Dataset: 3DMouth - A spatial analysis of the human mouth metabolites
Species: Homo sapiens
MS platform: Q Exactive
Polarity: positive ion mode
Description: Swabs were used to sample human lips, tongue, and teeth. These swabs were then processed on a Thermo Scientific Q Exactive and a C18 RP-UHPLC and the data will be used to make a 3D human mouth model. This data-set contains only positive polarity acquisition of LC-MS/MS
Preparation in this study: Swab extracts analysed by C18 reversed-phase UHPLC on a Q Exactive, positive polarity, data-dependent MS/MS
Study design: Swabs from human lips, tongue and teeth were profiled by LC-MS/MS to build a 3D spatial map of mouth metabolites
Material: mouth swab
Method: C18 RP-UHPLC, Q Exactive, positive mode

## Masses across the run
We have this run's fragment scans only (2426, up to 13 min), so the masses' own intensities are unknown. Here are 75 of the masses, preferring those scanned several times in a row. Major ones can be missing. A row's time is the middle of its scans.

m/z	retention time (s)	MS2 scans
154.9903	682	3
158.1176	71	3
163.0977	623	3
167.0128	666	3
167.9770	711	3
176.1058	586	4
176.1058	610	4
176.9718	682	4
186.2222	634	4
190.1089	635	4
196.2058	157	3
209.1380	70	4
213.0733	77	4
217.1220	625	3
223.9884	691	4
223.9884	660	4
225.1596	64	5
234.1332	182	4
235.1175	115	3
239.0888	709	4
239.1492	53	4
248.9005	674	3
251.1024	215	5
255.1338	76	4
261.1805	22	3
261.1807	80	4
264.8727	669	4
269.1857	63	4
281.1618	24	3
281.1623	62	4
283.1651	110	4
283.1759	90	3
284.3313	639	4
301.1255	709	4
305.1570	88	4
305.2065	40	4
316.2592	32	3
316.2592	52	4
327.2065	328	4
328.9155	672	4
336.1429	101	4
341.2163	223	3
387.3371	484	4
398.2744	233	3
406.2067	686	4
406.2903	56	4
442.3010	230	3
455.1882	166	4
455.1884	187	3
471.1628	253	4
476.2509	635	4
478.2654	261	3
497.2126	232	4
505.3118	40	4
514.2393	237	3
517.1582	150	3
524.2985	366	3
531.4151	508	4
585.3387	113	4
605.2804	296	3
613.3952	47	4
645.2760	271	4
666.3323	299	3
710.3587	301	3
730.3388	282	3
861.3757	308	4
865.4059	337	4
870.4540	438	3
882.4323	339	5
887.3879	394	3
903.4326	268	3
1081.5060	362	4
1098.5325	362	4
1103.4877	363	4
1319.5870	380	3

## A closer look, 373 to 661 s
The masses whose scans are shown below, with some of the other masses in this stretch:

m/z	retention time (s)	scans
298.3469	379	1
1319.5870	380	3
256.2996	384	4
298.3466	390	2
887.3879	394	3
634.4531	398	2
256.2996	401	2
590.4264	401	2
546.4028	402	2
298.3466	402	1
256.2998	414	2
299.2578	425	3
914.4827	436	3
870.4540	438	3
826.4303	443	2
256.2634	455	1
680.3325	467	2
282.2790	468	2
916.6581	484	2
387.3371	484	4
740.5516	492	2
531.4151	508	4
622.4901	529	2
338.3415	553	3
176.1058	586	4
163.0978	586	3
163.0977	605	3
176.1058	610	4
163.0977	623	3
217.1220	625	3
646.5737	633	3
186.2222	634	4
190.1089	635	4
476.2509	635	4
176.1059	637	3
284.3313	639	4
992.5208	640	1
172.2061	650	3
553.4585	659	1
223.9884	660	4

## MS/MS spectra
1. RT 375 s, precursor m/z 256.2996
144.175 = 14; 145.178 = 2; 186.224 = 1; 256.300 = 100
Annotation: Composition C17H38N+; not identified further. Confidence 1.00. Class: Organonitrogen compounds.
Peak formulas, by exact mass:
256.300 C17H38N+ precursor
186.224 C12H28N+ (C5H10 lost)
144.175 C9H22N+ (C8H16 lost)

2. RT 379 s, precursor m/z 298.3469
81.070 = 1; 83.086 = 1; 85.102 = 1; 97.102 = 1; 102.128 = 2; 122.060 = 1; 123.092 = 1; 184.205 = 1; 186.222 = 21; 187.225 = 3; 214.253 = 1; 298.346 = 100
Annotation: Composition C20H44N+; not identified further. Confidence 0.97.
Peak formulas, by exact mass:
298.346 C20H44N+ precursor
186.222 C12H28N+ (C8H16 lost)
102.128 C6H16N+ (C14H28 lost)

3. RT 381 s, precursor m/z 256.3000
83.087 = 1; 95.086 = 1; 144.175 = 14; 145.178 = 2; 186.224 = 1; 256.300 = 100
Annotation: Composition C17H38N+; not identified further. Confidence 1.00. Class: Organonitrogen compounds.
Peak formulas, by exact mass:
256.300 C17H38N+ precursor
186.224 C12H28N+ (C5H10 lost)
144.175 C9H22N+ (C8H16 lost)
83.087 C6H11+

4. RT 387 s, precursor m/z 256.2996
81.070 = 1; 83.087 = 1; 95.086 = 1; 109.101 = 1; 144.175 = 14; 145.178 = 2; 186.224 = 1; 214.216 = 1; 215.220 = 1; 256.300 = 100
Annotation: Composition C17H38N+; not identified further. Confidence 1.00.
Peak formulas, by exact mass:
256.300 C17H38N+ precursor
144.175 C9H22N+ (C8H16 lost)
83.087 C6H11+

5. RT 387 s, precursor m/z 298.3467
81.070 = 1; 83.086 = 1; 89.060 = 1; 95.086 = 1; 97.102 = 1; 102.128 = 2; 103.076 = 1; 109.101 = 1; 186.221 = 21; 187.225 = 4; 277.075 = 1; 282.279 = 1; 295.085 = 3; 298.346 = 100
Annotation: Composition C20H44N+; not identified further. Confidence 0.97. Class: Organonitrogen compounds.
Peak formulas, by exact mass:
298.346 C20H44N+ precursor
186.221 C12H28N+ (C8H16 lost)
102.128 C6H16N+ (C14H28 lost)
97.102 C7H13+
83.086 C6H11+

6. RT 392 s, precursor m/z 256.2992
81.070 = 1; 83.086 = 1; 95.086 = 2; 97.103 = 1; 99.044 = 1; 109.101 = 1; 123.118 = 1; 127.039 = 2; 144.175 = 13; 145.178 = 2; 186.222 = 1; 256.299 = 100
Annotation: Composition C17H38N+; not identified further. Confidence 1.00.
Peak formulas, by exact mass:
256.299 C17H38N+ precursor
186.222 C12H28N+ (C5H10 lost)
144.175 C9H22N+ (C8H16 lost)
97.103 C7H13+
83.086 C6H11+

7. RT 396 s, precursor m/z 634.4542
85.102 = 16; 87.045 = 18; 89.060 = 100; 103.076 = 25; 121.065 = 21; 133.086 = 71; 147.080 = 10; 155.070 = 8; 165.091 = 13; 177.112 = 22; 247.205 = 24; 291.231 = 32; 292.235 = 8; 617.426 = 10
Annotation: [M+NH4]+ of C33H60O10. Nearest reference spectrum Nonoxynol-9, CCCCCCCCCc1ccc(OCCOCCOCCOCCOCCOCCOCCOCCOCCO)cc1; the fit is partial, so an isomer is as likely.
Peak formulas, by exact mass:
617.426 C33H61O10+ (NH3 lost)
291.231 C19H31O2+
247.205 C17H27O+
177.112 C8H17O4+
165.091 C10H13O2+
147.080 C10H11O+
133.086 C6H13O3+
121.065 C8H9O+
89.060 C4H9O2+
87.045 C4H7O2+
85.102 C6H13+

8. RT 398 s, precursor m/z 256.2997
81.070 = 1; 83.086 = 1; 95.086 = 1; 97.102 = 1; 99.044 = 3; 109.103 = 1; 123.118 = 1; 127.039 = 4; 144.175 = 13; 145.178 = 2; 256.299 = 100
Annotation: Composition C17H38N+; not identified further. Confidence 1.00. Class: Organonitrogen compounds.
Peak formulas, by exact mass:
256.299 C17H38N+ precursor
144.175 C9H22N+ (C8H16 lost)
97.102 C7H13+
83.086 C6H11+

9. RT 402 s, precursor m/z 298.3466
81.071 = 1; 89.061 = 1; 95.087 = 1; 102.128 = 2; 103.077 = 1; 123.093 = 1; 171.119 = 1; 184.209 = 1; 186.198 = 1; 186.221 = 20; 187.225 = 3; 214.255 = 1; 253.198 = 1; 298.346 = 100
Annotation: Composition C20H44N+; not identified further. Confidence 0.97.
Peak formulas, by exact mass:
298.346 C20H44N+ precursor
186.221 C12H28N+ (C8H16 lost)
102.128 C6H16N+ (C14H28 lost)

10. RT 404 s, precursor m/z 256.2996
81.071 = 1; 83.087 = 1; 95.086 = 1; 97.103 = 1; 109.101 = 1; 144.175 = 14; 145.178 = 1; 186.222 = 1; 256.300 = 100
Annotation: Composition C17H38N+; not identified further. Confidence 1.00.
Peak formulas, by exact mass:
256.300 C17H38N+ precursor
186.222 C12H28N+ (C5H10 lost)
144.175 C9H22N+ (C8H16 lost)
83.087 C6H11+

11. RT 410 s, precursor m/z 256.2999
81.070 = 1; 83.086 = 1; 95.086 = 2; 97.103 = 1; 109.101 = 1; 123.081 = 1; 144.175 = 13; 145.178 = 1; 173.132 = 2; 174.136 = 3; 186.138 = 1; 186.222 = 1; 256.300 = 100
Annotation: Composition C17H38N+; not identified further. Confidence 0.92.
Peak formulas, by exact mass:
256.300 C17H38N+ precursor
186.222 C12H28N+ (C5H10 lost)
144.175 C9H22N+ (C8H16 lost)
97.103 C7H13+
83.086 C6H11+

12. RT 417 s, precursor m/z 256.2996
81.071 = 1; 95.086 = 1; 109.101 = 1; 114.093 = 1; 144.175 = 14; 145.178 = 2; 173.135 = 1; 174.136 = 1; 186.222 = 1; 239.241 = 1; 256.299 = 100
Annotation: Composition C17H38N+; not identified further. Confidence 1.00.
Peak formulas, by exact mass:
256.299 C17H38N+ precursor
186.222 C12H28N+ (C5H10 lost)
144.175 C9H22N+ (C8H16 lost)

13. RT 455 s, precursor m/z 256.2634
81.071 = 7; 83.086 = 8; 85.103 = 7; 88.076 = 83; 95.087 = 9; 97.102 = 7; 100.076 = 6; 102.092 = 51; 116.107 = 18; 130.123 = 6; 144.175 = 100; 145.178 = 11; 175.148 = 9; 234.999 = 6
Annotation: Likely formula C16H33NO ([M+H]+, ion C16H34NO+). Confidence 0.99.
Possible structures for C16H33NO [M+H]+ (probability):
Palmitamide, CCCCCCCCCCCCCCCC(N)=O: 29%
other: 71%
Peak formulas, by exact mass:
144.175 C9H22N+ (C7H12O lost)
130.123 C7H16NO+ (C9H18 lost)
116.107 C6H14NO+ (C10H20 lost)
102.092 C5H12NO+ (C11H22 lost)
100.076 C5H10NO+ (C11H24 lost)
97.102 C7H13+ (C9H21NO lost)
95.087 C7H11+
88.076 C4H10NO+ (C12H24 lost)
85.103 C6H13+ (C10H21NO lost)
83.086 C6H11+ (C10H23NO lost)
81.071 C6H9+

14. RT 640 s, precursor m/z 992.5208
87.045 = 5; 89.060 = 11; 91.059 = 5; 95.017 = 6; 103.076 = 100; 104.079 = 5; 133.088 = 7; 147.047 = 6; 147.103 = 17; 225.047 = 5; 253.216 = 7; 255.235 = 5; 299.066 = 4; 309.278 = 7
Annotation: By mass alone: 89.060 C4H9O2+, 87.045 C4H7O2+.

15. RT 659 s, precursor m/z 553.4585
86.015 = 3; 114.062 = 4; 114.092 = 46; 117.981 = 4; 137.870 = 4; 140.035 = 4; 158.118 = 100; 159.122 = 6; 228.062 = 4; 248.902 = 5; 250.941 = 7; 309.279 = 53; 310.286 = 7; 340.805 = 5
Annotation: Formula candidates: C32H61N2O5+, score 0.19.

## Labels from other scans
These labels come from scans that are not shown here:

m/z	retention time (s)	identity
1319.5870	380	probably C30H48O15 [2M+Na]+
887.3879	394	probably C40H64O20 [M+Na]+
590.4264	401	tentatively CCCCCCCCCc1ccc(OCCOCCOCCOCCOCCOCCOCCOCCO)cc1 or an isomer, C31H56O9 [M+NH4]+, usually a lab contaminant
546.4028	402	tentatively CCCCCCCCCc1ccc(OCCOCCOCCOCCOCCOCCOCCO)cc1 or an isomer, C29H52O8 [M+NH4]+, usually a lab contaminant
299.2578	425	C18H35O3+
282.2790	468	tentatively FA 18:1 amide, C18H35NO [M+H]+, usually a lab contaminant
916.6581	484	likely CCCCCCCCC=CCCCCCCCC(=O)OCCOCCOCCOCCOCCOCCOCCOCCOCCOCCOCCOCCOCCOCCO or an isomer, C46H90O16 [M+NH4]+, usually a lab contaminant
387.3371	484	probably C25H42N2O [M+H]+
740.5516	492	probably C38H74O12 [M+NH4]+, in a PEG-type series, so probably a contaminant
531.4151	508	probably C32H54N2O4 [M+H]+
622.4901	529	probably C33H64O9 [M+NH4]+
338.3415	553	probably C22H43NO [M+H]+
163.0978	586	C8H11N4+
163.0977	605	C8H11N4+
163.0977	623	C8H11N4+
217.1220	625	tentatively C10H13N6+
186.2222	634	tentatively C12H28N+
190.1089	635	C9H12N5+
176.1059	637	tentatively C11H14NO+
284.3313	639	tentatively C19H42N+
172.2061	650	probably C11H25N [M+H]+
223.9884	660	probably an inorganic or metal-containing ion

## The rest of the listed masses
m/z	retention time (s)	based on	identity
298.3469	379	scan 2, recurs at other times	C20H44N+ (perhaps background, or a peak's tail)
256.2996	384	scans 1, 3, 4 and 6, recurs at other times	C17H38N+ (perhaps background, or a peak's tail)
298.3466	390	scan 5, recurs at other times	C20H44N+ (perhaps background, or a peak's tail)
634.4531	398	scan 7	tentatively Nonoxynol-9 or an isomer, C33H60O10 [M+NH4]+, usually a lab contaminant
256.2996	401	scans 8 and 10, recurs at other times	C17H38N+ (perhaps background, or a peak's tail)
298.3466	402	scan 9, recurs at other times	C20H44N+ (perhaps background, or a peak's tail)
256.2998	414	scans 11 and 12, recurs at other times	C17H38N+ (perhaps background, or a peak's tail)
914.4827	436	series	likely an ethoxylated polymer, in a series with steps of C2H4O
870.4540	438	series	likely an ethoxylated polymer, in a series with steps of C2H4O
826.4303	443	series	likely an ethoxylated polymer, in a series with steps of C2H4O
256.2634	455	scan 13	probably C16H33NO [M+H]+
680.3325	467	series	likely an ethoxylated polymer, in a series with steps of C2H4O
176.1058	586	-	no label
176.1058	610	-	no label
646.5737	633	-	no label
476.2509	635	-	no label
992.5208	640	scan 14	no label
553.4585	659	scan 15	no label